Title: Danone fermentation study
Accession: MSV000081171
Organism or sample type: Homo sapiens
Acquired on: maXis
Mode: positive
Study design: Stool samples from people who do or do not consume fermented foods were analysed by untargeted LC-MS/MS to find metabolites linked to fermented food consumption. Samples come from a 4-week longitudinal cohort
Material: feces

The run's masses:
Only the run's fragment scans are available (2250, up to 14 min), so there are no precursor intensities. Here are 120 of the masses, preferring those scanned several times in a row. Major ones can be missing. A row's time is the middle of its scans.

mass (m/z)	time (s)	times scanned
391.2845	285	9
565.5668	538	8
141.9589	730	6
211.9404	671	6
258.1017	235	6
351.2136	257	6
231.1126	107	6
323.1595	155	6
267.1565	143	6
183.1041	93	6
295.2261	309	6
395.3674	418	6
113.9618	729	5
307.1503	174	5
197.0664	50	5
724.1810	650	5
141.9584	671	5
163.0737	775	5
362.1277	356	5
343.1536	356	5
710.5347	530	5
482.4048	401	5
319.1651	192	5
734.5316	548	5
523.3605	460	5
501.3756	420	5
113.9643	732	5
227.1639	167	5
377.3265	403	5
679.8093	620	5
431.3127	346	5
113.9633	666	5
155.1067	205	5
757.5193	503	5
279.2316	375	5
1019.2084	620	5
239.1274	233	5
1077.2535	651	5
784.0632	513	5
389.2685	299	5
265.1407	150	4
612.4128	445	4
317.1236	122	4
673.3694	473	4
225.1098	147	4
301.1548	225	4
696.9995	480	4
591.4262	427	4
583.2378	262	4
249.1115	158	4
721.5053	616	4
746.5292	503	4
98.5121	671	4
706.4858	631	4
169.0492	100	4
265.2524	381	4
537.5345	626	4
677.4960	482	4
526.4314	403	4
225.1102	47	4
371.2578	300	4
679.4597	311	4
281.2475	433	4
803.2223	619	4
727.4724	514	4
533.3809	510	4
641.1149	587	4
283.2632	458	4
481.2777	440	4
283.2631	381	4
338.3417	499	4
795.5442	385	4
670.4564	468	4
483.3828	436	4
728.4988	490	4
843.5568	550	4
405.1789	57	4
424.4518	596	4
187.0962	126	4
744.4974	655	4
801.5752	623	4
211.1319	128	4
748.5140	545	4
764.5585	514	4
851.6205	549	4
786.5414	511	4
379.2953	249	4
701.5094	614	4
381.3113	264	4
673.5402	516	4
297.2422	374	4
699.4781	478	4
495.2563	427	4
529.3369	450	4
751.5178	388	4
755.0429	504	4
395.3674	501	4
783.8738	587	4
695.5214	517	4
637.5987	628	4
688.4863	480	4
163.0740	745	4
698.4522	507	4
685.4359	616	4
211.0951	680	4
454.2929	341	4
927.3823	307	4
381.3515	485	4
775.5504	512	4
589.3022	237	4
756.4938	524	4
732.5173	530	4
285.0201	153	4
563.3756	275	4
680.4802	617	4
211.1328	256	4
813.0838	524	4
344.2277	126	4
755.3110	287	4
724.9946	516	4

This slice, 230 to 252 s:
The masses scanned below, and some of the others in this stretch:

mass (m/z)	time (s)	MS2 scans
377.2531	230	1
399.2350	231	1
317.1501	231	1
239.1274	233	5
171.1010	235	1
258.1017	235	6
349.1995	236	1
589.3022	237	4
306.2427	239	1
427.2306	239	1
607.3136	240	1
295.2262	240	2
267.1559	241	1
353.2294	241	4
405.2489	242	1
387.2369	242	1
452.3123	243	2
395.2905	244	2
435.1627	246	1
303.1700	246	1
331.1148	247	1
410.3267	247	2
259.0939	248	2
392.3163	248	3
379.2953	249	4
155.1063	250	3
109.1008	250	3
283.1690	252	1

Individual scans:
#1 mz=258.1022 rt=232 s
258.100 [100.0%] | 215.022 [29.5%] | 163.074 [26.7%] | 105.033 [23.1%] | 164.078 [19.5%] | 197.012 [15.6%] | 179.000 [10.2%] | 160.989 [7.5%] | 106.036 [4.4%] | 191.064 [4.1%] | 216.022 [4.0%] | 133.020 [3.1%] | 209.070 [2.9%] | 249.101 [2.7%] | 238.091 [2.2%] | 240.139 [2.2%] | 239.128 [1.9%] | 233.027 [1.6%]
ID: Reads as calcium adduct ion (CaC10H20NO4+). Estimated probability 0.52.

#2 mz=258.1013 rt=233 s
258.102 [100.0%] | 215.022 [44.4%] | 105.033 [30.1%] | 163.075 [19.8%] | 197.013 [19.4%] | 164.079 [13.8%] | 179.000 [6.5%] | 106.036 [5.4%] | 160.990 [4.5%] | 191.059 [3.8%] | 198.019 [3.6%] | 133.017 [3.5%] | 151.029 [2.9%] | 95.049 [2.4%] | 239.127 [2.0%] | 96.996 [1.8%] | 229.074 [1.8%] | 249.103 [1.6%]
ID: Reads as calcium adduct ion (CaC10H20NO4+). Estimated probability 0.52.

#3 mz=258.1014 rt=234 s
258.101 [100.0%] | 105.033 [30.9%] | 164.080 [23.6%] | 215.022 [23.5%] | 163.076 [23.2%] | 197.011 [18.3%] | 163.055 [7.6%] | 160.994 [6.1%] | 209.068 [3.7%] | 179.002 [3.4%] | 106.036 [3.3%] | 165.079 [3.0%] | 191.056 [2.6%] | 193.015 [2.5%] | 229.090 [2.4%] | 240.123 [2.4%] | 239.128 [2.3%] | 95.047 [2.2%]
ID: Reads as calcium adduct ion (CaC10H20NO4+). Estimated probability 0.52.

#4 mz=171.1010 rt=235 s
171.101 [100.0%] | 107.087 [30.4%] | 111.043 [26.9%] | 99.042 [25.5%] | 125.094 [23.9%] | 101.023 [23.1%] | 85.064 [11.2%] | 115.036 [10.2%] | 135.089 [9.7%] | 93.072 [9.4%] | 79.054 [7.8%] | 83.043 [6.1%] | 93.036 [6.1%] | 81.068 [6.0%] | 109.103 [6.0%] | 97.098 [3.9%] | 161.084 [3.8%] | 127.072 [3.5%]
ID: The ion is C9H15O3+. This scan alone may not settle the call.

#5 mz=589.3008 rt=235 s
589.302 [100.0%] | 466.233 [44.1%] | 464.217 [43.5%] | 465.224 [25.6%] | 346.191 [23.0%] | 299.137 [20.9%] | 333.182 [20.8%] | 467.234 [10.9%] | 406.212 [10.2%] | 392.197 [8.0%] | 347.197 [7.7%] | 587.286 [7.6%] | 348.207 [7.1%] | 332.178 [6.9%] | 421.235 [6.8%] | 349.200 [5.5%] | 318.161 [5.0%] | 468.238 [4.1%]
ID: Ion C33H41N4O6+, likely [M+H]+ of C33H40N4O6; structure open. Estimated probability 0.83. Likely class: Tetrapyrroles and derivatives.
Assigned peaks:
299.137: C17H19N2O3+
332.178: C23H24O2+•
346.191: C22H24N3O+
348.207: C22H26N3O+
392.197: C23H26N3O3+
406.212: C24H28N3O3+
464.217: C26H30N3O5+
465.224: C28H33O6+
466.233: C26H32N3O5+
467.234: C30H31N2O3+
589.302: precursor
Structure candidates for C33H40N4O6 [M+H]+, most likely first:
CC=C1C(=CC2=NC(=Cc3[nH]c(CC4NC(=O)C(CC)=C4C)c(C)c3CCC(=O)O)C(CCC(=O)O)=C2C)NC(=O)C1C (in silico) 0.13
not listed 0.87

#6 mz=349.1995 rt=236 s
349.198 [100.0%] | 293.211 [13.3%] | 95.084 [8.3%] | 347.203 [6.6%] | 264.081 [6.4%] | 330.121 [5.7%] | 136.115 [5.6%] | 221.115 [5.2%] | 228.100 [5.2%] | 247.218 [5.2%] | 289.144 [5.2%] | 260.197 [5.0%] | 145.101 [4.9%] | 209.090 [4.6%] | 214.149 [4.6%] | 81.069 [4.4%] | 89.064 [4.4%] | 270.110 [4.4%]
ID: Tentative composition C20H29O5+. This scan alone may not settle the call.

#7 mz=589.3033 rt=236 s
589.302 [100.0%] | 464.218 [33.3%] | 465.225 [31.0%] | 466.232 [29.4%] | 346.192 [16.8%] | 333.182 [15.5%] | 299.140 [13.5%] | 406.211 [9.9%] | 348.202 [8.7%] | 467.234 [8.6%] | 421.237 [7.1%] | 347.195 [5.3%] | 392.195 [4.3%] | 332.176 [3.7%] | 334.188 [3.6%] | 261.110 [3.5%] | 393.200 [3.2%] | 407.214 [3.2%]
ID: Ion C33H41N4O6+, likely [M+H]+ of C33H40N4O6; structure open. Estimated probability 0.85. Likely class: Tetrapyrroles and derivatives.
Assigned peaks:
299.140: C17H19N2O3+
333.182: C18H25N2O4+
334.188: C18H26N2O4+•
348.202: C19H28N2O4+•
392.195: C23H26N3O3+
393.200: C20H29N2O6+
406.211: C24H28N3O3+
465.225: C28H33O6+
466.232: C26H32N3O5+
589.302: precursor
Structure candidates for C33H40N4O6 [M+H]+, most likely first:
CC=C1C(=CC2=NC(=Cc3[nH]c(CC4NC(=O)C(CC)=C4C)c(C)c3CCC(=O)O)C(CCC(=O)O)=C2C)NC(=O)C1C (in silico) 0.13
not listed 0.87

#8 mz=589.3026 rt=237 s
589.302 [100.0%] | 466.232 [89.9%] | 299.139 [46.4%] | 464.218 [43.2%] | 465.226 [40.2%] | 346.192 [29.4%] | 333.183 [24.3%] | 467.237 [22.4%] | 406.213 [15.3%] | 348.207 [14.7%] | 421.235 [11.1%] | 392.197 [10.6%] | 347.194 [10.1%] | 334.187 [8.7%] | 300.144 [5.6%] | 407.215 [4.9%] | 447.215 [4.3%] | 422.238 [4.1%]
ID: Ion C33H41N4O6+, likely [M+H]+ of C33H40N4O6; structure open. Estimated probability 0.85. Likely class: Tetrapyrroles and derivatives.
Assigned peaks:
299.139: C17H19N2O3+
333.183: C23H25O2+
346.192: C22H24N3O+
348.207: C22H26N3O+
392.197: C23H26N3O3+
406.213: C24H28N3O3+
447.215: C28H31O5+
464.218: C26H30N3O5+
465.226: C28H33O6+
466.232: C26H32N3O5+
589.302: precursor
Structure candidates for C33H40N4O6 [M+H]+, most likely first:
CC=C1C(=CC2=NC(=Cc3[nH]c(CC4NC(=O)C(CC)=C4C)c(C)c3CCC(=O)O)C(CCC(=O)O)=C2C)NC(=O)C1C (in silico) 0.13
not listed 0.87

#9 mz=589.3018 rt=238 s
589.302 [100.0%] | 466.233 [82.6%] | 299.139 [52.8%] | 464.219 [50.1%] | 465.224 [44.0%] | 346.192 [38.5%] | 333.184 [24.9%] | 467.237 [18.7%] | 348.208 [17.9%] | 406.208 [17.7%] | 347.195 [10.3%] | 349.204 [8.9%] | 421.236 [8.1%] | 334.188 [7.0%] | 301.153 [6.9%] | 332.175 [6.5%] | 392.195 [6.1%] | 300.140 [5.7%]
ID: Ion C33H41N4O6+, likely [M+H]+ of C33H40N4O6; structure open. Estimated probability 0.85. Likely class: Tetrapyrroles and derivatives.
Assigned peaks:
299.139: C17H19N2O3+
301.153: C17H21N2O3+
332.175: C21H22N3O+
333.184: C23H25O2+
346.192: C22H24N3O+
392.195: C23H26N3O3+
406.208: C21H30N2O6+•
465.224: C28H33O6+
466.233: C26H32N3O5+
589.302: precursor
Structure candidates for C33H40N4O6 [M+H]+, most likely first:
CC=C1C(=CC2=NC(=Cc3[nH]c(CC4NC(=O)C(CC)=C4C)c(C)c3CCC(=O)O)C(CCC(=O)O)=C2C)NC(=O)C1C (in silico) 0.13
not listed 0.87

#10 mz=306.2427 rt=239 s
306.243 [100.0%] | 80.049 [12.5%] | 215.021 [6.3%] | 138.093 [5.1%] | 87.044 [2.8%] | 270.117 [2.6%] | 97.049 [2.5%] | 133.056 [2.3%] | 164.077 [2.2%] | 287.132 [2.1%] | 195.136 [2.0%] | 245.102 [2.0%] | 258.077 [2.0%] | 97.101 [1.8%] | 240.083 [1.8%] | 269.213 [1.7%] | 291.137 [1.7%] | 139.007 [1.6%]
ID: Tentative composition C19H32NO2+.

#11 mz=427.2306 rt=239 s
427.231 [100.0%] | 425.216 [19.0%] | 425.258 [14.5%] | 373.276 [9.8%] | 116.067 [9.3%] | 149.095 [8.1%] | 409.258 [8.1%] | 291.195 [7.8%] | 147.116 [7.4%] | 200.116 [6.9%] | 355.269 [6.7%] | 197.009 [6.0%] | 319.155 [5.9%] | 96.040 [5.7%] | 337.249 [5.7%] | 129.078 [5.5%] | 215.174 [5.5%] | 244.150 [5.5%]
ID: The ion is C20H36NaO8+. This ion alone may not settle the call.

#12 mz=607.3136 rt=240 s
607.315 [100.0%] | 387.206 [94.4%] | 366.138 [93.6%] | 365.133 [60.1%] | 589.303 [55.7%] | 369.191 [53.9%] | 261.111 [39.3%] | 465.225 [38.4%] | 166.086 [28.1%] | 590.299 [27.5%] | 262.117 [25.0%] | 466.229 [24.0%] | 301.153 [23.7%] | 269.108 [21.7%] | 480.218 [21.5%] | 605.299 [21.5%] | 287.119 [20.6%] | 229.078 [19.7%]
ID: Ion C33H43N4O7+, likely [M+H]+ of C33H42N4O7; structure open. Estimated probability 0.87. Likely class: Tetrapyrroles and derivatives. This scan alone may not settle the call.
Assigned peaks:
166.086: C9H12NO2+
229.078: C4H13N4O7+
261.111: C15H17O4+
262.117: C13H16N3O3+
287.119: C19H15N2O+
301.153: C17H21N2O3+
365.133: C17H21N2O7+
387.206: C25H27N2O2+
465.225: C28H33O6+
480.218: C31H30NO4+
589.303: C33H41N4O6+ loss of H2O
607.315: precursor

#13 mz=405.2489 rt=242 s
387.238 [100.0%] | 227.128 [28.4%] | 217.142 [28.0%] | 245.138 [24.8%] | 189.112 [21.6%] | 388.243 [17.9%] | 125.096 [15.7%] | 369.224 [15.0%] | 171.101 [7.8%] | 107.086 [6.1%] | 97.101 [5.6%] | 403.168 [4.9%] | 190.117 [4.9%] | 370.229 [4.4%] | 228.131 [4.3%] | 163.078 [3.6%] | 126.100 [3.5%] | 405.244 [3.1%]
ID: Tentative composition C20H37O8+.
Assigned peaks:
97.101: C7H13+
107.086: C8H11+
125.096: C8H13O+
171.101: C9H15O3+
189.112: C9H17O4+
217.142: C11H21O4+
227.128: C12H19O4+
245.138: C12H21O5+
387.238: C20H35O7+ loss of H2O
405.244: precursor

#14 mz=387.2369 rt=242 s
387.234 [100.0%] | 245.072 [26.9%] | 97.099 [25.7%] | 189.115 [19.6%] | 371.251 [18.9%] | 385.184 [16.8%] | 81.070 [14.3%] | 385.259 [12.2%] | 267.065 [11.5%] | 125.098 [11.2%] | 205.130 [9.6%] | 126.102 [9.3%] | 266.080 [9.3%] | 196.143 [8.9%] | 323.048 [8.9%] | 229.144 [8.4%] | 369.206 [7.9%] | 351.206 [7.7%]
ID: Tentative composition C20H35O7+. This scan alone may not settle the call. Much of the strong signal is not assigned to this ion.

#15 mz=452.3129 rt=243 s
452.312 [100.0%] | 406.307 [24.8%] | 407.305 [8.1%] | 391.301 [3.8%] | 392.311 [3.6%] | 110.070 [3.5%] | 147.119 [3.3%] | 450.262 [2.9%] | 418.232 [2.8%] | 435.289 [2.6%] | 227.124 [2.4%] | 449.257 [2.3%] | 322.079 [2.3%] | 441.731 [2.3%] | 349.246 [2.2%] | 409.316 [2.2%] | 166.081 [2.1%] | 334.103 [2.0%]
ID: Tentative composition C22H47NO6P+.

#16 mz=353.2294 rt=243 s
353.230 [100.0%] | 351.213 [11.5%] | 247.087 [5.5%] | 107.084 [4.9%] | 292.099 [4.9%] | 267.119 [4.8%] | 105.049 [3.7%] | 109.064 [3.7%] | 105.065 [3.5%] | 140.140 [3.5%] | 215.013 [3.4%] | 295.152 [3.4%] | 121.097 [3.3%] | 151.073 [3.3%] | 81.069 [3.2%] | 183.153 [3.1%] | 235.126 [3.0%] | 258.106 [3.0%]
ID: Tentative composition C20H33O5+. This scan alone may not settle the call.

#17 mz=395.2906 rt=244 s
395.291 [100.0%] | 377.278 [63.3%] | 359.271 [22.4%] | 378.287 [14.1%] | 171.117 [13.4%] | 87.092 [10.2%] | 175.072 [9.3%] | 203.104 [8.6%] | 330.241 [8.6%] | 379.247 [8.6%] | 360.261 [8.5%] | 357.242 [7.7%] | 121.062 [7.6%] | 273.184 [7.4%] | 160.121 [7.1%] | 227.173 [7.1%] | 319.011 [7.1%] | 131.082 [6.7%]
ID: Tentative composition C22H39N2O4+. Estimated probability 0.61.
Assigned peaks:
87.092: C4H11N2+
131.082: C5H11N2O2+
171.117: C13H15+
330.241: C21H32NO2+
359.271: C22H35N2O2+ loss of 2 H2O
377.278: C22H37N2O3+ loss of H2O
378.287: C22H38N2O3+•
395.291: precursor

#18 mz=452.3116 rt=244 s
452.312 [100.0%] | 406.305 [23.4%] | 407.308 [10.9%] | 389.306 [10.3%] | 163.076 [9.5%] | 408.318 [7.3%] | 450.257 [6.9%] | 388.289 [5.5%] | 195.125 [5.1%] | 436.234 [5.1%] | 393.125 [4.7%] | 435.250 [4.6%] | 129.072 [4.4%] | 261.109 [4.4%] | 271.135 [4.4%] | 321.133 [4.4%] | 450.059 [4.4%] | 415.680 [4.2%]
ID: Tentative composition C24H42N3O5+. This scan alone may not settle the call.

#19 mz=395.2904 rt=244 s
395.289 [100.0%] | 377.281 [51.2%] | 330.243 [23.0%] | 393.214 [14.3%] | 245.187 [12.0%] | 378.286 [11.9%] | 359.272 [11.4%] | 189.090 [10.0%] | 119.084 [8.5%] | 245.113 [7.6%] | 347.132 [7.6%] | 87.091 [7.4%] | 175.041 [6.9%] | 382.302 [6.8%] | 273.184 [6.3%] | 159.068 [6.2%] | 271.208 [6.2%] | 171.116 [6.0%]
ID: Tentative composition C22H39N2O4+. Estimated probability 0.59.
Assigned peaks:
87.091: C4H11N2+
159.068: C10H9NO+•
171.116: C13H15+
189.090: C12H13O2+
245.187: C12H25N2O3+
330.243: C21H32NO2+
377.281: C22H37N2O3+ loss of H2O
395.289: precursor
Structure candidates for C22H38N2O4 [M+H]+, most likely first:
COCCNC(=O)C(C)C1CCC2(C)CCC(NC(=O)C3CC3)C(C)C2C1O 0.06
CN(CC1CC2C3CCC(C3)C2C1CN(C)C(=O)CCCO)C(=O)CCCO 0.04
not listed 0.90

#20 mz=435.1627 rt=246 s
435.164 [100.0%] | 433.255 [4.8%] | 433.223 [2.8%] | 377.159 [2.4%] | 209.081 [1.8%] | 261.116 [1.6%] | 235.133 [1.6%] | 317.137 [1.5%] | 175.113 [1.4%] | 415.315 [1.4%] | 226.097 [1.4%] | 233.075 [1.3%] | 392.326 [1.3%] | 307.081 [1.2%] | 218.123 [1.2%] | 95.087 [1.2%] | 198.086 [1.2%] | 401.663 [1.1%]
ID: Unknown.

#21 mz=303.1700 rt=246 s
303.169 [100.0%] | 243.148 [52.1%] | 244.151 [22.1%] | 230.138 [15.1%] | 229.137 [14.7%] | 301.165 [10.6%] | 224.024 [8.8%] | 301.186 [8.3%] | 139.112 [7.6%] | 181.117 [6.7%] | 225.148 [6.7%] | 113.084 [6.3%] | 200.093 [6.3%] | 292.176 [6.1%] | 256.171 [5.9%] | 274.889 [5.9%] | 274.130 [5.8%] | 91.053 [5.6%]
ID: Tentative composition C17H23N2O3+.

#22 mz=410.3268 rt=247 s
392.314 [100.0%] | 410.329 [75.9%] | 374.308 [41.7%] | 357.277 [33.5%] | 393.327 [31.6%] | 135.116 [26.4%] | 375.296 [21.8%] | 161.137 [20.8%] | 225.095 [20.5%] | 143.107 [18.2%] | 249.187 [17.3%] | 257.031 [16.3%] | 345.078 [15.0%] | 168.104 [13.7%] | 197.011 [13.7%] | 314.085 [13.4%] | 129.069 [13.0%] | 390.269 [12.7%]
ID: Neutral losses: H2O to 392.314. By mass alone: 143.107 C8H15O2+, 135.116 C10H15+, 129.069 C10H9+.

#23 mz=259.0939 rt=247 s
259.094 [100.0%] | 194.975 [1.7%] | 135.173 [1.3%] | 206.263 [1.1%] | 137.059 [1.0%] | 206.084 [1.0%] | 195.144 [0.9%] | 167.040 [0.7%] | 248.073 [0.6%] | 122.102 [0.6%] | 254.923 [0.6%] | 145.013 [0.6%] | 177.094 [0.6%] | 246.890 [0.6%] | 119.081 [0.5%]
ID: Tentative composition C13H16NaO4+. This scan alone may not settle the call.

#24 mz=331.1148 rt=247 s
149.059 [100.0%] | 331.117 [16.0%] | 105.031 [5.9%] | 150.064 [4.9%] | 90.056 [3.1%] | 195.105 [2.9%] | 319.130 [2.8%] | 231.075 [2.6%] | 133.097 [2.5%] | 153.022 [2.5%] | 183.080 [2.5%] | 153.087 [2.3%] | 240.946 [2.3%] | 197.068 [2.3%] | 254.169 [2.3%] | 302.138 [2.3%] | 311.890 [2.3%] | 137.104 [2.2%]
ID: Tentative composition C16H20NaO6+. This scan alone may not settle the call. Estimated probability 0.84.
Assigned peaks:
105.031: C5H6NaO+
149.059: C9H9O2+
331.117: precursor

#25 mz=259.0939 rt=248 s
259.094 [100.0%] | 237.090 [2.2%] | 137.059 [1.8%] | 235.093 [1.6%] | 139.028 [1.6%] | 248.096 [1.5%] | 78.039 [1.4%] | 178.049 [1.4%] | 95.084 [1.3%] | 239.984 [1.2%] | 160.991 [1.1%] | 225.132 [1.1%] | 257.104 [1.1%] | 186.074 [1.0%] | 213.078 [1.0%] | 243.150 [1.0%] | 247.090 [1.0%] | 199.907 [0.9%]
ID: Tentative composition C13H16NaO4+. This scan alone may not settle the call.

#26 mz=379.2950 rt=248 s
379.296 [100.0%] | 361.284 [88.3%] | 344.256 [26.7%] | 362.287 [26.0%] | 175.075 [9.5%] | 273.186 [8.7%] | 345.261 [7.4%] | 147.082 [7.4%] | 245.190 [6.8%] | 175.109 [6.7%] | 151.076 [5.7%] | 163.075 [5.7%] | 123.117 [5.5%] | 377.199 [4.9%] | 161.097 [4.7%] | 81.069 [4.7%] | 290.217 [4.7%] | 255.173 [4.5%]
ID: Ion C22H39N2O3+, likely [M+H]+ of C22H38N2O3; structure open. Estimated probability 0.78.
Assigned peaks:
81.069: C6H9+
123.117: C9H15+
151.076: C9H11O2+
161.097: C11H13O+
163.075: C10H11O2+
175.075: C11H11O2+
245.190: C17H25O+
344.256: C22H34NO2+ loss of H2O + NH3
361.284: C22H37N2O2+ loss of H2O
379.296: precursor

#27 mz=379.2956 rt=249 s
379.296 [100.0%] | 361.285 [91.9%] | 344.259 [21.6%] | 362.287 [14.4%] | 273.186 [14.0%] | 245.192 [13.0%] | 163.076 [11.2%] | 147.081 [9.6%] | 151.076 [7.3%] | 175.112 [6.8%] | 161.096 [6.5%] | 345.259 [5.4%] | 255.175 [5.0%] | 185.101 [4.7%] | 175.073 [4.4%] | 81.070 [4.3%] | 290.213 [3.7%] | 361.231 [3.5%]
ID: Tentative composition C22H39N2O3+. This scan alone may not settle the call. Estimated probability 0.89.
Assigned peaks:
81.070: C6H9+
151.076: C9H11O2+
161.096: C11H13O+
163.076: C10H11O2+
175.112: C12H15O+
344.259: C22H34NO2+ loss of H2O + NH3
361.285: C22H37N2O2+ loss of H2O
379.296: precursor

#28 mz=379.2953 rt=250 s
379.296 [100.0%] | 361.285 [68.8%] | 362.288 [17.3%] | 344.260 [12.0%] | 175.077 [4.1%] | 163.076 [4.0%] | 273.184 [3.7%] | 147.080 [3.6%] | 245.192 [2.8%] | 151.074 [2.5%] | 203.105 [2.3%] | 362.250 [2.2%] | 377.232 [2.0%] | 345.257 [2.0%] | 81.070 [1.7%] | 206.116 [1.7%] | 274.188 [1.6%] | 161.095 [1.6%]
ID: The ion is C22H39N2O3+. This scan alone may not settle the call. Estimated probability 0.92.
Assigned peaks:
147.080: C10H11O+
163.076: C10H11O2+
361.285: C22H37N2O2+ loss of H2O
379.296: precursor

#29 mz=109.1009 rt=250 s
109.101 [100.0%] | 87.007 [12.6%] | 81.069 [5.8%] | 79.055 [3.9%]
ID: The ion is C8H13+.

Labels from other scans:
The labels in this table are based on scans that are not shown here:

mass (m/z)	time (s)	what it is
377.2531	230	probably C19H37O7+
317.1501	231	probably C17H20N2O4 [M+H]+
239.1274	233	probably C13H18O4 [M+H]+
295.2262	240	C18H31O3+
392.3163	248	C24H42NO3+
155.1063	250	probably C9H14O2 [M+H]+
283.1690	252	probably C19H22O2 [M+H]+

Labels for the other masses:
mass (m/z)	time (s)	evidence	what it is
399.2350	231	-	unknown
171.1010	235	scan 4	probably C9H15O3+
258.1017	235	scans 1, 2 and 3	probably a calcium adduct ion
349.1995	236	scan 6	tentatively C20H29O5+
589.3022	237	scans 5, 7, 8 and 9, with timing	probably [M+H-H2O]+ of the molecule that gives 607.3136 (C33H42N4O7)
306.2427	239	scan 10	tentatively C19H32NO2+
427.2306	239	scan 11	probably C20H36NaO8+
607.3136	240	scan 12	probably C33H42N4O7 [M+H]+
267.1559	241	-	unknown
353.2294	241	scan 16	tentatively C20H33O5+
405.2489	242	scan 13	tentatively C20H37O8+
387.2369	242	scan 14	tentatively C20H35O7+ (the spectrum may be mixed)
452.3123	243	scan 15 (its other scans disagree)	tentatively C22H47NO6P+
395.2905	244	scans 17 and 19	tentatively C22H39N2O4+
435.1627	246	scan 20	unknown
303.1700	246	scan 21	tentatively C17H23N2O3+
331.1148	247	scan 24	tentatively C16H20NaO6+
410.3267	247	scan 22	unknown
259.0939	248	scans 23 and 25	tentatively C13H16NaO4+
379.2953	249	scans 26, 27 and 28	probably C22H38N2O3 [M+H]+
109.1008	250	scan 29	probably C8H13+

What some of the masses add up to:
- At 240 s, 2 masses probably come from one molecule, C33H42N4O7: 607.3136 [M+H]+ and 589.3022 [M+H-H2O]+.